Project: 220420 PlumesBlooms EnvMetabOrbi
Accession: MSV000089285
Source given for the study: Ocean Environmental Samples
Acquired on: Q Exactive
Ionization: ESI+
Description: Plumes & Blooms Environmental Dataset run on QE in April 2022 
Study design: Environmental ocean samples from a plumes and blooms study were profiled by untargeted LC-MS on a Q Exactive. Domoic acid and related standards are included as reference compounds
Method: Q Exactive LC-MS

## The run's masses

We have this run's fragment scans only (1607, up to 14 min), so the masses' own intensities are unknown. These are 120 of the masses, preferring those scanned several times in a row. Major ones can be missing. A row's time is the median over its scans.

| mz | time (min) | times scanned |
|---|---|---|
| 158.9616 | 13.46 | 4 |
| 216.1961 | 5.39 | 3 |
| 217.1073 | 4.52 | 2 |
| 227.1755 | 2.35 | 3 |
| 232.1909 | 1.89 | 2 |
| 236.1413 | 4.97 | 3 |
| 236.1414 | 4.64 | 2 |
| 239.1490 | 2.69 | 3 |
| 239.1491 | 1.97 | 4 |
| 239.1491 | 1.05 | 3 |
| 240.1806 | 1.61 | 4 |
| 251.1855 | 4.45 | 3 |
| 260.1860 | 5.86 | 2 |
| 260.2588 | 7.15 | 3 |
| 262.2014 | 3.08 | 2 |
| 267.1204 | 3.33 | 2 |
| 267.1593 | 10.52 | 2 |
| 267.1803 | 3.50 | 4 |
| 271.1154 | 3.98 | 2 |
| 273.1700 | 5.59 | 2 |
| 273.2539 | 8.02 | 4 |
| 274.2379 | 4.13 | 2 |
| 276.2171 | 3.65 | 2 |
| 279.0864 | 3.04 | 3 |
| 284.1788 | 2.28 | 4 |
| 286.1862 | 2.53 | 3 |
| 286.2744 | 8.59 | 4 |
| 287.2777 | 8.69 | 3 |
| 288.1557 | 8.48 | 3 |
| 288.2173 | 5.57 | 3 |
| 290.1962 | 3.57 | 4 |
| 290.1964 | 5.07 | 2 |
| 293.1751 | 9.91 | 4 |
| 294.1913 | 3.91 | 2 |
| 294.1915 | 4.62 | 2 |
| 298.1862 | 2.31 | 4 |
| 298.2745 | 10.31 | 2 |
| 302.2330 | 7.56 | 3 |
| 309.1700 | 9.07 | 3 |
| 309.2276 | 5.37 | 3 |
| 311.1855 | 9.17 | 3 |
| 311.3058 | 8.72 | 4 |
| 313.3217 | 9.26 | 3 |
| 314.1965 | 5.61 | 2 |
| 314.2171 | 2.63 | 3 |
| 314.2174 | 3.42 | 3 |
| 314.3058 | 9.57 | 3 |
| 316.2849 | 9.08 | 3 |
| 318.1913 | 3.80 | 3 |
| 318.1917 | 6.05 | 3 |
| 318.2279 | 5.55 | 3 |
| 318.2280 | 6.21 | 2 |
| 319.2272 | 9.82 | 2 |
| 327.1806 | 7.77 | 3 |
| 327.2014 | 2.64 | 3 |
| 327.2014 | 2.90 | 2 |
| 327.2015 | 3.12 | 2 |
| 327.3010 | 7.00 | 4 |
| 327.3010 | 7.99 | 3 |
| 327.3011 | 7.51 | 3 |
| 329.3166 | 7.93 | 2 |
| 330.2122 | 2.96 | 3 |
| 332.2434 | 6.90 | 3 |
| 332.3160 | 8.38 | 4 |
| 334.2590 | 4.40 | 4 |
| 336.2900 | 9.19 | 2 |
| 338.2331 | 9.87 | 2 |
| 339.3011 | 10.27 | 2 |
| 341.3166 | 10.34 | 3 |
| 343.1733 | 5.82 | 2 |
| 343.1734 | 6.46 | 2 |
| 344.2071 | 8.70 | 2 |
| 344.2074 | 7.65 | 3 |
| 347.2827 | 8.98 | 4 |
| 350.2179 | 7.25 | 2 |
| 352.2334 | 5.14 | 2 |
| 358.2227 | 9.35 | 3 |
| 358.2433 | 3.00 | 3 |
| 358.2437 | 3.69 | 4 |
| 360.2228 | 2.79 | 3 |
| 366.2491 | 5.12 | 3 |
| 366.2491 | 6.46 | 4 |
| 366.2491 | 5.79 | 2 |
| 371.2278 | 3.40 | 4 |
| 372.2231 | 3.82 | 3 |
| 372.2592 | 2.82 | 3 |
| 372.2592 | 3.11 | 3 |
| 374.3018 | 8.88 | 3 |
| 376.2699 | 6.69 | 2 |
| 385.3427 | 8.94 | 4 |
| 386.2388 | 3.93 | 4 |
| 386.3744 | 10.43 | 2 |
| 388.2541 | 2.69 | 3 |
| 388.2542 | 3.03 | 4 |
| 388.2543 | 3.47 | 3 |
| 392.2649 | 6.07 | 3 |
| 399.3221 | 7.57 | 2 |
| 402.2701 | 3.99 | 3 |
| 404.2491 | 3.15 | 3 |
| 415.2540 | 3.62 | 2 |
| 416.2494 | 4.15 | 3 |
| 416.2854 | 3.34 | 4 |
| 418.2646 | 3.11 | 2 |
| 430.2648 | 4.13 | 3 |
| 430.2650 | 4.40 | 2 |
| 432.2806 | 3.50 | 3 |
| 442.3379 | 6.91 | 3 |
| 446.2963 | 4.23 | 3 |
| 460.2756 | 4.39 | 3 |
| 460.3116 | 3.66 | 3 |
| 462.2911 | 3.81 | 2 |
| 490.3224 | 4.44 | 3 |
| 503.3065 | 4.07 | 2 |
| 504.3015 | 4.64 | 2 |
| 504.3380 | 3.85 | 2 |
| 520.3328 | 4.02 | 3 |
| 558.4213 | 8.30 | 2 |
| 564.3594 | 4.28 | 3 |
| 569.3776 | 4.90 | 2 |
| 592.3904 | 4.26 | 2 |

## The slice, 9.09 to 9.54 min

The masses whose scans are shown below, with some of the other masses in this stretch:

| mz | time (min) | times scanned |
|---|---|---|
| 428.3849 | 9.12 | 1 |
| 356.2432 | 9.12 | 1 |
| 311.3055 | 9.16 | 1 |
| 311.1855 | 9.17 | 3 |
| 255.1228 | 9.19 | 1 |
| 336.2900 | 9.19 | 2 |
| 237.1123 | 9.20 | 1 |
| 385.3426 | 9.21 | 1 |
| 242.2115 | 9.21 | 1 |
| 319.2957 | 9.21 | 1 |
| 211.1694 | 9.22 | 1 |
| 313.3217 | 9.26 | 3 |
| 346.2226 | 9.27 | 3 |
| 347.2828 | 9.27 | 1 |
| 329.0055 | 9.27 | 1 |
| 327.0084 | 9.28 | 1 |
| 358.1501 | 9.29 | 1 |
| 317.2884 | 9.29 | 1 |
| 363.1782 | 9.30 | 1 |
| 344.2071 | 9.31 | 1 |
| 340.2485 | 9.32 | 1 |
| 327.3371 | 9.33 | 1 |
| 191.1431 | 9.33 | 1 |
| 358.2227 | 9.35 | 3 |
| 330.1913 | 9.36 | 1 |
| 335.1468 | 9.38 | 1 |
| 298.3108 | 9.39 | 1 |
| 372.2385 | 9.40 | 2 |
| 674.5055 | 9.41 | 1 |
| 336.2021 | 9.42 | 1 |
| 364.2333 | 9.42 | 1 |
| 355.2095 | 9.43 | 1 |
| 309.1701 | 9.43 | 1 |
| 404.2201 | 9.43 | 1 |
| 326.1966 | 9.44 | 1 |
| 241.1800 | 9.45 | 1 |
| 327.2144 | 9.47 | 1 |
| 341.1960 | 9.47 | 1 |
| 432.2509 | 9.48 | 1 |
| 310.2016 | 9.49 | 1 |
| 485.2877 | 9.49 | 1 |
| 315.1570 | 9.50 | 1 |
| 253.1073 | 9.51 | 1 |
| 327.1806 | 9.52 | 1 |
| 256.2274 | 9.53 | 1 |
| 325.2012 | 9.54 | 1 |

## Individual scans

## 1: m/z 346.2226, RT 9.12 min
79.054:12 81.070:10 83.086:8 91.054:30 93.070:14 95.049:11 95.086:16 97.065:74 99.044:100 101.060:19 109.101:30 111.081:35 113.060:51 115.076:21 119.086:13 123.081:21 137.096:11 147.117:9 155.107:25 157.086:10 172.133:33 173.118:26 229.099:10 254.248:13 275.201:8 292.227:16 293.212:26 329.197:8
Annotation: Ion formula C17H32NO6+; adduct and structure open.

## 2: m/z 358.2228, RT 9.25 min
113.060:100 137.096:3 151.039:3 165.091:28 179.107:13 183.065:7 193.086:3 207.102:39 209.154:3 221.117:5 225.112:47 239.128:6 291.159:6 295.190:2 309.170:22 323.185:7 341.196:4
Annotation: Likely formula C18H28O6 ([M+NH4]+, ion C18H32NO6+).

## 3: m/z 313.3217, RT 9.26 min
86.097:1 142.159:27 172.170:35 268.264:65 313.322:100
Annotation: Likely formula C19H40N2O ([M+H]+, ion C19H41N2O+).

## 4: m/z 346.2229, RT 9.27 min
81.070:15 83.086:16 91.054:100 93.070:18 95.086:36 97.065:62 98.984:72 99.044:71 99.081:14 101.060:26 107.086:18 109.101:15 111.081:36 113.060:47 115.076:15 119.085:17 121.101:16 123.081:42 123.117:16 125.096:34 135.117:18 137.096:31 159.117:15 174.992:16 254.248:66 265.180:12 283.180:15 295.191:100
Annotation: Best ion formula, uncertain: C17H32NO6+.

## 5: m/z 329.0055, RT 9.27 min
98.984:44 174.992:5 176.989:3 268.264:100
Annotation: Best ion formula, uncertain: C9H19Cl3O4P+. The selected precursor is its M+2 isotope peak.

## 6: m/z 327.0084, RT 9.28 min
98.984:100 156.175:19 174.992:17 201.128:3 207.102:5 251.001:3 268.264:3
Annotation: Best ion formula, uncertain: C9H19Cl3O4P+. Class: Organic phosphoric acids and derivatives.

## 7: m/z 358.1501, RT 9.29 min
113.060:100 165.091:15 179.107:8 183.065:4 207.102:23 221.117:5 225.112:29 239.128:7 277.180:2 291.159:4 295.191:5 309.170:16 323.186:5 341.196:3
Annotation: Best ion formula, uncertain: C16H24NO8+.

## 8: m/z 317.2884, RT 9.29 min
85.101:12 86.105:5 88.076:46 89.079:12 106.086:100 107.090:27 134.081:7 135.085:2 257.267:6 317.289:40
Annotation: Best ion formula, uncertain: C18H38NO3+. The selected precursor is its M+1 isotope peak.

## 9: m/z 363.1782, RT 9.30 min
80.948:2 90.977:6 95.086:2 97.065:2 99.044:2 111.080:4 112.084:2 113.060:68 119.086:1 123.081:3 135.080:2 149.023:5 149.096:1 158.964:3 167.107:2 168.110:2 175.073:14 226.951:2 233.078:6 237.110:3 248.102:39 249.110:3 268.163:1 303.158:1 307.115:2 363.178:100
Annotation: Elutes with scan 2, and together they fit one molecule, C18H28O6, as [M+NH4]+ there and [M+Na]+ here. So this ion is probably C18H28NaO6+.

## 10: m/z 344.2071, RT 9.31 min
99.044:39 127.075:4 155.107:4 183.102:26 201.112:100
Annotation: Ion formula C17H30NO6+; adduct and structure open.

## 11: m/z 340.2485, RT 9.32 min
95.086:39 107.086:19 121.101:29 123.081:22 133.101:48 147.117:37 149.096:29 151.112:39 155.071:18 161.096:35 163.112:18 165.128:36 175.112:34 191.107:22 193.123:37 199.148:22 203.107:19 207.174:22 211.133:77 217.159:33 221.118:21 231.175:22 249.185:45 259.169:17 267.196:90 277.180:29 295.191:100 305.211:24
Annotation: Ion formula C19H34NO4+; adduct and structure open.

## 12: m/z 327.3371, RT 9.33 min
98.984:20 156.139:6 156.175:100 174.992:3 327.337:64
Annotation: Likely formula C20H42N2O ([M+H]+, ion C20H43N2O+).

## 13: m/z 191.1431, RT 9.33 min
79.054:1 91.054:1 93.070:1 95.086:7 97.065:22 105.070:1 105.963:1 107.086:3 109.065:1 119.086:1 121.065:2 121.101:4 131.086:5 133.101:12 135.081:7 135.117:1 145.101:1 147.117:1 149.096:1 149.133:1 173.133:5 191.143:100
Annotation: Likely formula C13H18O ([M+H]+, ion C13H19O+).
Possible structures for C13H18O [M+H]+ (probability): 11% 4a,5,6-trimethyl-3,4,5,6-tetrahydronaphthalen-2-one, CC1C=CC2=CC(=O)CCC2(C)C1C | 11% 4a,6,6-trimethyl-4,5-dihydro-3H-naphthalen-2-one, CC1(C)C=CC2=CC(=O)CCC2(C)C1 | 78% not listed

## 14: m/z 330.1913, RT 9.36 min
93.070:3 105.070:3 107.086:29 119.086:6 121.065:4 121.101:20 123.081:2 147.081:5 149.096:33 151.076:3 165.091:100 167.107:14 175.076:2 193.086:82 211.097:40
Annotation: Likely formula C16H24O6 ([M+NH4]+, ion C16H28NO6+).

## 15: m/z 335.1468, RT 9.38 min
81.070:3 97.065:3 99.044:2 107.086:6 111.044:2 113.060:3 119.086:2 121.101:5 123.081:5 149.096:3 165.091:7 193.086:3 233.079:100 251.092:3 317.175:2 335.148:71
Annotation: Comes out with scan 14, and together they fit one molecule, C16H24O6, as [M+NH4]+ there and [M+Na]+ here. That would make the ion C16H24NaO6+.

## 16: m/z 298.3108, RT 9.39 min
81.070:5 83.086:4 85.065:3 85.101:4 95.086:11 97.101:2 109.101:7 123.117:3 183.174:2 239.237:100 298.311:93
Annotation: Ion formula C19H40NO+; adduct and structure open.
Possible structures for C19H40NO [M]+ (probability): 50% trimethyl(5-oxohexadecyl)azanium, CCCCCCCCCCCC(=O)CCCC[N+](C)(C)C | 50% not listed

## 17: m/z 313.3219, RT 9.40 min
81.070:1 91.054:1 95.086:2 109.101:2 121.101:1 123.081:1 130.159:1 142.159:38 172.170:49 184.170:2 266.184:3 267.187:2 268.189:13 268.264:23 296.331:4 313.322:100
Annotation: Likely formula C19H40N2O ([M+H]+, ion C19H41N2O+).

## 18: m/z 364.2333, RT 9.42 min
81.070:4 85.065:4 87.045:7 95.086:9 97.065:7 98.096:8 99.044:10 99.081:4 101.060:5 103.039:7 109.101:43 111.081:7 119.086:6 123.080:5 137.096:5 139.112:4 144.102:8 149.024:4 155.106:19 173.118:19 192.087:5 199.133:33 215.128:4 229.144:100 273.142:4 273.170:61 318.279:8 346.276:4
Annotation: Losses from the precursor: C3H9NO2 to 273.170. Best ion formula, uncertain: C17H34NO7+.

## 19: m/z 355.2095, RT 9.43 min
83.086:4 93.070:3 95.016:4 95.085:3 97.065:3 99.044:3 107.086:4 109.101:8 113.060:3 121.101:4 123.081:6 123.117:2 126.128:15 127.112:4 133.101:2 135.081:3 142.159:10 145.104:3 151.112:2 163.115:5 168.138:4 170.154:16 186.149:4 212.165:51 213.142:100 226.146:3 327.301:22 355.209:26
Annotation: Small ions: 170.154 C10H20NO+, 142.159 C9H20N+, 126.128 C8H16N+, 123.081 C8H11O+, 109.101 C8H13+. No confident formula. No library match.

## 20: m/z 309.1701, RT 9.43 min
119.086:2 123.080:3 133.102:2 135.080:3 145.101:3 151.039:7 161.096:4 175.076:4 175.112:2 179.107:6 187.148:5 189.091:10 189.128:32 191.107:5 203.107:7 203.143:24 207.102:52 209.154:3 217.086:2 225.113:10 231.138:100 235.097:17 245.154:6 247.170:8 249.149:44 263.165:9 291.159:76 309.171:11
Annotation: Ion formula C17H25O5+; adduct and structure open.

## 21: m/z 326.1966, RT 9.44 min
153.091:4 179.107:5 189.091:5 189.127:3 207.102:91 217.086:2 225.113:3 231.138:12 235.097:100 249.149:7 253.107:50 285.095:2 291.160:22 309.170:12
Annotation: Losses from the precursor: NH3 to 309.170, H2O + NH3 to 291.160. Likely formula C17H24O5 ([M+NH4]+, ion C17H28NO5+).

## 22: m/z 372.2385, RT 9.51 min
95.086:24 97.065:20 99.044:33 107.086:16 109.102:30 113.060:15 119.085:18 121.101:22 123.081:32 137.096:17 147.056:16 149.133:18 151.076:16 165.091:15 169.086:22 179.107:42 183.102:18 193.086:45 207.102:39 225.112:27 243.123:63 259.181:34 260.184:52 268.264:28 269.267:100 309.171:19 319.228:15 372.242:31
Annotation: Small ions: 123.081 C8H11O+, 121.101 C9H13+, 109.102 C8H13+, 99.044 C5H7O2+, 95.086 C7H11+. No confident formula. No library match.

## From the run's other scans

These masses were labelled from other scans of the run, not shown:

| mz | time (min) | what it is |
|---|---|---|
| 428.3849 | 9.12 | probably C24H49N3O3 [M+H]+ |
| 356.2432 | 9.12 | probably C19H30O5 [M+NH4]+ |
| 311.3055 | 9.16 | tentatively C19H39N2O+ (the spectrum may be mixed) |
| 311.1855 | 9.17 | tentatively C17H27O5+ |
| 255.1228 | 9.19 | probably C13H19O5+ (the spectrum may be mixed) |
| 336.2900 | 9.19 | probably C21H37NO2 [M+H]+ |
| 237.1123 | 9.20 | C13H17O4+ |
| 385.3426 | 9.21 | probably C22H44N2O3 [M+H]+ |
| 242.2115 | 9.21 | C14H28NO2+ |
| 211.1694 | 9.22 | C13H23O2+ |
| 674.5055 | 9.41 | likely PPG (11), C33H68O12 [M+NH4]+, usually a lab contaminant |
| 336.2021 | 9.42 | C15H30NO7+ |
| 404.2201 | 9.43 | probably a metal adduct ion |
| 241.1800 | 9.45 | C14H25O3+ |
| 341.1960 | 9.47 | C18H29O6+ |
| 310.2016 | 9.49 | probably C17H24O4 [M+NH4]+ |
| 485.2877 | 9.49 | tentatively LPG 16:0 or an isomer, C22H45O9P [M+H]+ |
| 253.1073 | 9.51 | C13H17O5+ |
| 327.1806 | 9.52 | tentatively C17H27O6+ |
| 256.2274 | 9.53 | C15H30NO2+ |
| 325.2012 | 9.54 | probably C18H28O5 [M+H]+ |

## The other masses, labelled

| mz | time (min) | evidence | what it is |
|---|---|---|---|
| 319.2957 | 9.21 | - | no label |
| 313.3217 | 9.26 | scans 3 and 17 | probably C19H40N2O [M+H]+ |
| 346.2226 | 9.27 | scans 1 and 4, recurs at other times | C17H32NO6+ (perhaps background, or a peak's tail) |
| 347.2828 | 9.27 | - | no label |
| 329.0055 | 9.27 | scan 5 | perhaps an isotope peak of C9H19Cl3O4P+ |
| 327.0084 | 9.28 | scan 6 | tentatively C9H19Cl3O4P+ |
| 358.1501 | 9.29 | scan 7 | tentatively C16H24NO8+ |
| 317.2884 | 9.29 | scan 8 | perhaps an isotope peak of C18H38NO3+ |
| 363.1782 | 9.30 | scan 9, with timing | probably [M+Na]+ of the molecule that gives 358.2227 (C18H28O6) |
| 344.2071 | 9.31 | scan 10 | C17H30NO6+ |
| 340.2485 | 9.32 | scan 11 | C19H34NO4+ |
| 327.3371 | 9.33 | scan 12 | probably C20H42N2O [M+H]+ |
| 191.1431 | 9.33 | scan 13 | probably C13H18O [M+H]+ |
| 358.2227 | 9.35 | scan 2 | probably C18H28O6 [M+NH4]+ |
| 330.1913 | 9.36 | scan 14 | probably C16H24O6 [M+NH4]+ |
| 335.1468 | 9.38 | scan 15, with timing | probably [M+Na]+ of the molecule that gives 330.1913 (C16H24O6) |
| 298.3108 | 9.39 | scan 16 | C19H40NO+ |
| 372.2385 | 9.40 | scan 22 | no label |
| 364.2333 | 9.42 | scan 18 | tentatively C17H34NO7+ |
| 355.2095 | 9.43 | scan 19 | no label |
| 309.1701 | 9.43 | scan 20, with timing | probably [M+H]+ of the molecule that gives 326.1966 (C17H24O5) |
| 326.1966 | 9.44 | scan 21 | probably C17H24O5 [M+NH4]+ |
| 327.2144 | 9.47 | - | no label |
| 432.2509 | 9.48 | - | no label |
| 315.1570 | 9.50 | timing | probably [M+Na]+ of the molecule that gives 310.2016 (C17H24O4) |

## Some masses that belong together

- At 9.35 min, 2 masses probably come from one molecule, C18H28O6: 358.2227 [M+NH4]+ and 363.1782 [M+Na]+.
- At 9.36 min, 2 masses probably come from one molecule, C16H24O6: 330.1913 [M+NH4]+ and 335.1468 [M+Na]+.
- At 9.44 min, 2 masses probably come from one molecule, C17H24O5: 326.1966 [M+NH4]+ and 309.1701 [M+H]+.
- At 9.49 min, 2 masses probably come from one molecule, C17H24O4: 310.2016 [M+NH4]+ and 315.1570 [M+Na]+.